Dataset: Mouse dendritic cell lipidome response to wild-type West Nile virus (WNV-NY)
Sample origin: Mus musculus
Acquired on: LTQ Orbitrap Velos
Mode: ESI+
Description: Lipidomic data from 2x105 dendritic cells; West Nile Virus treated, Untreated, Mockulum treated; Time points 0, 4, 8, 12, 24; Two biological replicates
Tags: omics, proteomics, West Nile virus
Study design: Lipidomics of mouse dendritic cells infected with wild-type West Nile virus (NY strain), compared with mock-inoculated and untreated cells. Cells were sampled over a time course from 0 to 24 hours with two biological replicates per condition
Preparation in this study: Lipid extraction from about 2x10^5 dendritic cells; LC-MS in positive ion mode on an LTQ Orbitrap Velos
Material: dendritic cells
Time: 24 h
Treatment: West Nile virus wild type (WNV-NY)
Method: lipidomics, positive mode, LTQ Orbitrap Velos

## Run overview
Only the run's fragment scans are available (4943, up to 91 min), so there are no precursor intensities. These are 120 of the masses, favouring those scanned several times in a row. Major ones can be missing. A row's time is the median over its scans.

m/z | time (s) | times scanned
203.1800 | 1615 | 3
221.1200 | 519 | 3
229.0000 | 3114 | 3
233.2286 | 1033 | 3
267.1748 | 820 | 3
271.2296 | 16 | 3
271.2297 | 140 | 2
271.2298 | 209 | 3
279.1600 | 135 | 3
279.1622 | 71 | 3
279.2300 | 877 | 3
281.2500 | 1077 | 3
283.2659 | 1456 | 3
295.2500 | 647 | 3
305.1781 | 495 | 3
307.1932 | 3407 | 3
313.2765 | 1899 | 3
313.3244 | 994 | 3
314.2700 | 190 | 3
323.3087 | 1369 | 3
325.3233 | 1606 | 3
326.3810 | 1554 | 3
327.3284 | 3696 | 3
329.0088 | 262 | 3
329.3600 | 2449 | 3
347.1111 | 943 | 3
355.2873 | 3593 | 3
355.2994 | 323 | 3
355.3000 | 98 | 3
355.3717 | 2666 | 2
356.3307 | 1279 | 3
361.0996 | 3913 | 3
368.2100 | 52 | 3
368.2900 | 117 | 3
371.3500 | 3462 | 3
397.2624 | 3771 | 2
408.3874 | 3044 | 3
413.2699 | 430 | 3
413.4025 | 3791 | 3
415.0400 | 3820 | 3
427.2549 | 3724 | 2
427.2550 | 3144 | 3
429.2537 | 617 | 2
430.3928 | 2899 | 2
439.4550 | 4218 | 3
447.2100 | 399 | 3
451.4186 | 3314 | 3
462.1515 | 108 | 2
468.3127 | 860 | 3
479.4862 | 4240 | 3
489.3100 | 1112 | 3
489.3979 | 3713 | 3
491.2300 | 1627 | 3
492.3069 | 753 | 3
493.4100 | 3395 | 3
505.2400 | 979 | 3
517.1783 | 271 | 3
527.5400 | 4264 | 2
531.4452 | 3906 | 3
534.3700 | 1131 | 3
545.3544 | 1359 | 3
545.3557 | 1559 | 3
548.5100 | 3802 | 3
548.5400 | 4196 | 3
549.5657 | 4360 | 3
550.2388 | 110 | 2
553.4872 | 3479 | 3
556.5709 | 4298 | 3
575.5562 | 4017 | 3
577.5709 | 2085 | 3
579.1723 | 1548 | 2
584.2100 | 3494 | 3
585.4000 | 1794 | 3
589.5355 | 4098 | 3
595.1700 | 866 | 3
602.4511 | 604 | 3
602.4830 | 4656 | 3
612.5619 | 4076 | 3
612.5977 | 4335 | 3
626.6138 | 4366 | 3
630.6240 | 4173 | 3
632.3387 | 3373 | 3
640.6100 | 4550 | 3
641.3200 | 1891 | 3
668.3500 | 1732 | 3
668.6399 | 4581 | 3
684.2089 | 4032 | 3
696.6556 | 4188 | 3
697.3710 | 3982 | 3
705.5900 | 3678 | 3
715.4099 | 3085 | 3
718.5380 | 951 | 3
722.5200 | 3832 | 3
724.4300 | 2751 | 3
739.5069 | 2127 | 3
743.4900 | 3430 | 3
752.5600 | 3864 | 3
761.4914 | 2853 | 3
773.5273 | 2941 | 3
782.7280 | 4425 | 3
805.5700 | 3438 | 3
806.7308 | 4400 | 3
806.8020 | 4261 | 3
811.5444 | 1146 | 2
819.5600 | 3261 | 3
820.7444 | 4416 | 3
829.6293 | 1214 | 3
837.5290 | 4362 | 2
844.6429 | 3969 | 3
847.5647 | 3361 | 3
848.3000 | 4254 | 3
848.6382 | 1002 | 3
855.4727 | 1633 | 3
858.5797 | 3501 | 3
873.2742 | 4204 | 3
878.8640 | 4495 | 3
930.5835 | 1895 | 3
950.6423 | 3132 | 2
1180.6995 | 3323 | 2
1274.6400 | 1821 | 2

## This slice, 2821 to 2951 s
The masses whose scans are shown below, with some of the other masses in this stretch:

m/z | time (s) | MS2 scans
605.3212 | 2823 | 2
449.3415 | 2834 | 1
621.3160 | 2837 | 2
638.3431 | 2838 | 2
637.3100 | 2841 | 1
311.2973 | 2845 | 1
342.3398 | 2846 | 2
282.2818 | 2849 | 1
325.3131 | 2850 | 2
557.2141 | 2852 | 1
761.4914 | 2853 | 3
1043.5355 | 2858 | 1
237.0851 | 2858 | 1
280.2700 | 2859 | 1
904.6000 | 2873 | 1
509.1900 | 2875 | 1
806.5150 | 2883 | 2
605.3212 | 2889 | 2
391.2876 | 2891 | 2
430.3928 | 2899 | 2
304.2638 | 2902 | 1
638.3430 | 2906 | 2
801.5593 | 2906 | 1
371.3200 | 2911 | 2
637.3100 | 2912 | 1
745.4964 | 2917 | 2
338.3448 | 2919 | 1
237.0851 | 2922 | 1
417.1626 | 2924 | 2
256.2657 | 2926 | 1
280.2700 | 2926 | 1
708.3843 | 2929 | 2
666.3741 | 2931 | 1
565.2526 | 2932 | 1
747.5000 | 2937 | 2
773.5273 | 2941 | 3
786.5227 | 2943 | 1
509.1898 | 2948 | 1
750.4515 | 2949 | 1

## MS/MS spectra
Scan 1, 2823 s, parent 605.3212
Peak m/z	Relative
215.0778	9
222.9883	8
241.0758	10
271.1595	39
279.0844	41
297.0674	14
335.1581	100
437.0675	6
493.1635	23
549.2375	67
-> Ion formula C33H51O6P2+; adduct and structure open. A better scan would help confirm this.

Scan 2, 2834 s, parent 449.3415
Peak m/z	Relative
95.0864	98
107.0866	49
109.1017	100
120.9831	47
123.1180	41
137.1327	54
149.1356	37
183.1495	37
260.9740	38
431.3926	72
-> Best ion formula, uncertain: C26H45N2O4+.

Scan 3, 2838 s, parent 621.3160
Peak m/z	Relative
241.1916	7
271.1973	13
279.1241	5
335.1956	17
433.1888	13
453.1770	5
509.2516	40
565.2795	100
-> Ion formula C33H51O7P2+; adduct and structure open. A better scan would help confirm this.

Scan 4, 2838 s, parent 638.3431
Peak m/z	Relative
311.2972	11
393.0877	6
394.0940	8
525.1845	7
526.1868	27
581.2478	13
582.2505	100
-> Ion formula C33H54NO7P2+; adduct and structure open. Another ion of the same compound would help confirm this. Much of the strong signal is not assigned to this ion.

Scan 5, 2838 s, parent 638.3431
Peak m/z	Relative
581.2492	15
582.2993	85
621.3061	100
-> Ion formula C33H54NO7P2+; adduct and structure open. Another ion of the same compound would help confirm this.

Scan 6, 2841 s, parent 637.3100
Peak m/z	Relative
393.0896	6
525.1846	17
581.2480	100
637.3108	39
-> Losses from the precursor: C4H8 to 581.2480. Ranked ion formulas (unconfirmed): C33H49O10S+, score 0.56. Top candidate: [M+H]+ of C33H48O10S. Assuming C33H49O10S+: assigned ions: 581.2480 C29H41O10S+, 525.1846 C25H33O10S+, 393.0896 C15H21O10S+. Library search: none.

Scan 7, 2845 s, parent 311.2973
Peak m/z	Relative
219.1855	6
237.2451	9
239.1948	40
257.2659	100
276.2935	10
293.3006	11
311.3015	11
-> Ion formula C20H39O2+; adduct and structure open. A better scan would help confirm this.

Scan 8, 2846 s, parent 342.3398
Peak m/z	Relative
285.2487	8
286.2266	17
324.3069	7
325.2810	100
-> Best ion formula, uncertain: C21H44NO2+. Much of the strong signal is not assigned to this ion.

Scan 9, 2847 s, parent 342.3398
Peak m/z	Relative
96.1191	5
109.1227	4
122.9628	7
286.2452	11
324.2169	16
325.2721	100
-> Best ion formula, uncertain: C21H44NO2+. Much of the strong signal is not assigned to this ion.

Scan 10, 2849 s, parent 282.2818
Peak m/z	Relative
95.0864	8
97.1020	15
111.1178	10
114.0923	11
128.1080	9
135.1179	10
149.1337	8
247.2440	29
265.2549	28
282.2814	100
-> A weak lead: FA 18:1 amide, C18H35NO, [M+H]+.
Fragment ions: 282.2814 = precursor; 265.2549 = C18H33O+ (NH3 lost); 247.2440 = C18H31+ (H2O + NH3 lost); 149.1337 = C11H17+; 135.1179 = C10H15+; 128.1080 = C7H14NO+ (C11H22 lost); 114.0923 = C6H12NO+ (C12H24 lost); 111.1178 = C8H15+ (C10H21NO lost); 97.1020 = C7H13+ (C11H23NO lost); 95.0864 = C7H11+ (C11H25NO lost)

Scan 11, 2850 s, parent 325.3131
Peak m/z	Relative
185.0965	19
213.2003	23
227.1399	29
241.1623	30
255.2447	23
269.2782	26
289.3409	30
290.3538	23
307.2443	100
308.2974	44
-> Ion formula C21H41O2+; adduct and structure open. A better scan would help confirm this. Much of the strong signal is not assigned to this ion.

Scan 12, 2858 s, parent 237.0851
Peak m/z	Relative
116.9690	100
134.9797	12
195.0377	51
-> Likely calcium adduct ion: CaC8H21O3S+.

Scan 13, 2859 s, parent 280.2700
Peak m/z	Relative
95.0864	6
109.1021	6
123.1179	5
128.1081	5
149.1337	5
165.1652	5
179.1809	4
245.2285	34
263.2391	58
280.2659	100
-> No formula scored well. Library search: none.

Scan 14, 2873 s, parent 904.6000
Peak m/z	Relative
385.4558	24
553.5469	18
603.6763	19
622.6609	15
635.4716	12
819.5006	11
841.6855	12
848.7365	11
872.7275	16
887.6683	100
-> Best ion formula, uncertain: C47H87NO13P+. Much of the strong signal is not assigned to this ion.

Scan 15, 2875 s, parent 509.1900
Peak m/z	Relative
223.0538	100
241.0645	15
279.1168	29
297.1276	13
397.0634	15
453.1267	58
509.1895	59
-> Reads as metal adduct ion.

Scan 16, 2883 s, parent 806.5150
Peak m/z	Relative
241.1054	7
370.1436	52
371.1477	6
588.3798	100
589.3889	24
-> Ion C48H69N3NaO6+, likely [M+Na]+ of C48H69N3O6; structure open. Likely class: Benzene and substituted derivatives. A better scan would help confirm this.
Fragment ions: 588.3798 = C34H51N3NaO4+

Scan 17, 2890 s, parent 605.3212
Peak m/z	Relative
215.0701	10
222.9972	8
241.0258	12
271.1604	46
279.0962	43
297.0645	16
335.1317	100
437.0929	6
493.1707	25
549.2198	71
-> Ion formula C33H51O6P2+; adduct and structure open. A better scan would help confirm this.

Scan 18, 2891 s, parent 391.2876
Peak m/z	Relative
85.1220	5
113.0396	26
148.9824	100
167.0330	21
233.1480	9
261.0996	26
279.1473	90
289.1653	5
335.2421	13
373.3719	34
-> Ion C24H39O4+, likely [M+H]+ of C24H38O4; structure open. Much of the strong signal is not assigned to this ion.

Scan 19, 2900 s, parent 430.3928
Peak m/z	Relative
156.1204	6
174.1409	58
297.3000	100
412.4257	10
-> Ion formula C25H52NO4+; adduct and structure open. A better scan would help confirm this.

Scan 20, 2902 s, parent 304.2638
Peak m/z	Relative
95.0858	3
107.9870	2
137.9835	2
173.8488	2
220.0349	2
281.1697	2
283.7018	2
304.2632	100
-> Best ion formula, uncertain: C18H35NNaO+. Another ion of the same compound would help confirm this.

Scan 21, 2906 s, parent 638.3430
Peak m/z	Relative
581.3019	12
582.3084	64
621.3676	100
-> Ion formula C33H54NO7P2+; adduct and structure open. Another ion of the same compound would help confirm this. Much of the strong signal is not assigned to this ion.

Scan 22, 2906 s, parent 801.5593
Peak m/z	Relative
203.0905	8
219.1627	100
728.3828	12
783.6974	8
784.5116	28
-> Ion C48H73N4O6+, likely [M+NH4]+ of C48H69N3O6; structure open. Another ion of the same compound would help confirm this.
Fragment ions: 219.1627 = C12H19N4+

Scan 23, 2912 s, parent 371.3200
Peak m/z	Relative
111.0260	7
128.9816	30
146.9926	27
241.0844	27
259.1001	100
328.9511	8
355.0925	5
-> Ion formula C22H43O4+; adduct and structure open. A better scan would help confirm this. Much of the strong signal is not assigned to this ion.

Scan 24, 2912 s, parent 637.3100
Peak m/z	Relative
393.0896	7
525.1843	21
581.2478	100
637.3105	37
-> Losses from the precursor: C4H8 to 581.2478. Ranked ion formulas (unconfirmed): C27H50NaO15+, score 0.70; C33H49O10S+, score 0.27. Top candidate: [M+Na]+ of C27H50O15. Assuming C27H50NaO15+: fragment formulas: 581.2478 C23H42NaO15+, 525.1843 C19H34NaO15+, 393.0896 C11H21O15+. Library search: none.

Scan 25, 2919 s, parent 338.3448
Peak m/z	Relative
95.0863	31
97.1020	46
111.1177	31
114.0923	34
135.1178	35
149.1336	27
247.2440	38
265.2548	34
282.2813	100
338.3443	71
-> Ion C22H44NO+, likely [M+H]+ of C22H43NO; structure open.
Fragment ions: 338.3443 = precursor; 282.2813 = C18H36NO+ (C4H8 lost); 265.2548 = C18H33O+ (C4H11N lost); 149.1336 = C11H17+; 135.1178 = C10H15+; 114.0923 = C6H12NO+; 111.1177 = C8H15+; 97.1020 = C7H13+; 95.0863 = C7H11+
Chance of each structure for C22H43NO [M+H]+: N-tert-butyloctadec-9-enamide, CCCCCCCCC=CCCCCCCCC(=O)NC(C)(C)C, p=0.12; none of these, p=0.88

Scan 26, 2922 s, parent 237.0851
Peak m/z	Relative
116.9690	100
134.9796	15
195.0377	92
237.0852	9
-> Likely calcium adduct ion: CaC8H21O3S+.

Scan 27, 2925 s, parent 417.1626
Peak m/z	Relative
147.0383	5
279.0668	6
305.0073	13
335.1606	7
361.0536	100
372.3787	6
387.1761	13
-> Ion formula C19H31O6P2+; adduct and structure open. A better scan would help confirm this. Much of the strong signal is not assigned to this ion.

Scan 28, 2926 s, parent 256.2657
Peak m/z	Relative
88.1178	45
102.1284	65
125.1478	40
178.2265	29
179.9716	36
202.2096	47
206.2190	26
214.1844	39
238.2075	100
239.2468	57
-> Fragments with one fitting formula: 102.1284 C6H16N+. No formula scored well. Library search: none.

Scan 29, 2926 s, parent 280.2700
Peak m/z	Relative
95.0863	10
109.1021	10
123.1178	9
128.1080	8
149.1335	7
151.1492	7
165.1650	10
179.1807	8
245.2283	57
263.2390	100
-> No formula scored well. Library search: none.

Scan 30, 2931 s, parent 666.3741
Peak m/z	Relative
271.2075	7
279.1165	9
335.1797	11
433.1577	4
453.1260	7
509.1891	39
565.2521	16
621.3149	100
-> Losses from the precursor: C2H7N to 621.3149. Ranked ion formulas (unconfirmed): C35H58NO7P2+, score 0.45. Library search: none.

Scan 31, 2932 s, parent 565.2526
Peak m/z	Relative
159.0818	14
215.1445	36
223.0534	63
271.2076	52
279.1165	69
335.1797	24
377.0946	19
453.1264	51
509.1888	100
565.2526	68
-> Best ion formula, uncertain: C29H43O7P2+.
Fragment ions: 565.2526 = precursor; 509.1888 = C25H35O7P2+ (C4H8 lost); 453.1264 = C21H27O7P2+ (C8H16 lost); 377.0946 = C15H23O7P2+ (C14H20 lost); 335.1797 = C19H28O3P+; 279.1165 = C15H20O3P+; 271.2076 = C19H27O+; 223.0534 = C11H12O3P+; 215.1445 = C15H19O+; 159.0818 = C11H11O+

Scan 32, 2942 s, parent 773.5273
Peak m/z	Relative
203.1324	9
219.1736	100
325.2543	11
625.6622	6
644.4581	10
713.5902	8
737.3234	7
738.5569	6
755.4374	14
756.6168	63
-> Best ion formula, uncertain: C45H73O10+.

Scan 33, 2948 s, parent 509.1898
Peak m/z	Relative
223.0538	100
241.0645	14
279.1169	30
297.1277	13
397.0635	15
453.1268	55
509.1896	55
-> Reads as metal adduct ion.

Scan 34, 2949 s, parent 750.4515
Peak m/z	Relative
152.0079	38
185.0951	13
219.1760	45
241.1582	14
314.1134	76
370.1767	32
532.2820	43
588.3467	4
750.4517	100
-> Ion C44H61N3NaO6+, likely [M+Na]+ of C44H61N3O6; structure open.
Fragment ions: 750.4517 = precursor; 532.2820 = C29H39N3NaO5+; 370.1767 = C18H25N3NaO4+; 314.1134 = C14H17N3NaO4+; 241.1582 = C15H22NaO+; 219.1760 = C15H23O+; 185.0951 = C11H14NaO+; 152.0079 = C3H3N3NaO3+
Chance of each structure for C44H61N3O6 [M+Na]+: CC(C)(C)c1cc(Cn2c(=O)n(Cc3cc(C(C)(C)C)c(O)c(C(C)(C)C)c3)c(=O)n(Cc3cc(C(C)(C)C)c(O)c(C(C)(C)C)c3)c2=O)ccc1O, p=0.24; CCCCc1cc(O)ccc1Cn1c(=O)n(Cc2cc(CCCC)c(O)c(CCCC)c2)c(=O)n(Cc2cc(CCCC)c(O)c(CCCC)c2)c1=O, p=0.03; none of these, p=0.73

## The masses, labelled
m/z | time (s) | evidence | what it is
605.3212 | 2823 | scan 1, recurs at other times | probably C33H51O6P2+ (perhaps background, or a peak's tail)
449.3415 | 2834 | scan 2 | tentatively C26H45N2O4+
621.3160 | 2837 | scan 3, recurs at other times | probably C33H51O7P2+ (perhaps background, or a peak's tail)
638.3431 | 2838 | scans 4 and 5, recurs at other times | probably C33H54NO7P2+ (the spectrum may be mixed) (perhaps background, or a peak's tail)
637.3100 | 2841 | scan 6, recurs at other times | unlabelled (perhaps background, or a peak's tail)
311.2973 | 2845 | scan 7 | probably C20H39O2+
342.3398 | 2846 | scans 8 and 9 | tentatively C21H44NO2+ (the spectrum may be mixed)
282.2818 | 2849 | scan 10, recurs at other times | tentatively FA 18:1 amide, C18H35NO [M+H]+, usually a lab contaminant (perhaps background, or a peak's tail)
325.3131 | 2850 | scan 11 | probably C21H41O2+ (the spectrum may be mixed)
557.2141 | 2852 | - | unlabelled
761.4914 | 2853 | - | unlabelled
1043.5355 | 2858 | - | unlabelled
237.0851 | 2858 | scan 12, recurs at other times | probably a calcium adduct ion (perhaps background, or a peak's tail)
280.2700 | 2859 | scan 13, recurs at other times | unlabelled (perhaps background, or a peak's tail)
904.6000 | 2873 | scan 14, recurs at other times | tentatively C47H87NO13P+ (the spectrum may be mixed) (perhaps background, or a peak's tail)
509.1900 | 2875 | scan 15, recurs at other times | probably a metal adduct ion (perhaps background, or a peak's tail)
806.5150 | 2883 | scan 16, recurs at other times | probably C48H69N3O6 [M+Na]+ (perhaps background, or a peak's tail)
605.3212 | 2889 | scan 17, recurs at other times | probably C33H51O6P2+ (perhaps background, or a peak's tail)
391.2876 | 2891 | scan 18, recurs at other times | probably C24H38O4 [M+H]+ (the spectrum may be mixed) (perhaps background, or a peak's tail)
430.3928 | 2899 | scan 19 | probably C25H52NO4+
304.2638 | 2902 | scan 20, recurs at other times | tentatively C18H35NNaO+ (perhaps background, or a peak's tail)
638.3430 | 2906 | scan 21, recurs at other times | probably C33H54NO7P2+ (the spectrum may be mixed) (perhaps background, or a peak's tail)
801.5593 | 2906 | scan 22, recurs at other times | probably C48H69N3O6 [M+NH4]+ (perhaps background, or a peak's tail)
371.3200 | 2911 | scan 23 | probably C22H43O4+ (the spectrum may be mixed)
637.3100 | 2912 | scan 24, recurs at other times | unlabelled (perhaps background, or a peak's tail)
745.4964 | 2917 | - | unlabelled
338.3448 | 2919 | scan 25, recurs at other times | probably C22H43NO [M+H]+ (perhaps background, or a peak's tail)
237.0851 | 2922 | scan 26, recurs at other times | probably a calcium adduct ion (perhaps background, or a peak's tail)
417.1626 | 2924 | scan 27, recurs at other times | probably C19H31O6P2+ (the spectrum may be mixed) (perhaps background, or a peak's tail)
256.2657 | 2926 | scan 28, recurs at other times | unlabelled (perhaps background, or a peak's tail)
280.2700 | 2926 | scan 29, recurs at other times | unlabelled (perhaps background, or a peak's tail)
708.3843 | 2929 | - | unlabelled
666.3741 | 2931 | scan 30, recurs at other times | unlabelled (perhaps background, or a peak's tail)
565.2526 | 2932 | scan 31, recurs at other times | tentatively C29H43O7P2+ (perhaps background, or a peak's tail)
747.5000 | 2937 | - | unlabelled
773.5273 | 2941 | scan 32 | tentatively C45H73O10+
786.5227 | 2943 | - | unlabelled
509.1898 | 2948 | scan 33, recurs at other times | probably a metal adduct ion (perhaps background, or a peak's tail)
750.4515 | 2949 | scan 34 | probably C44H61N3O6 [M+Na]+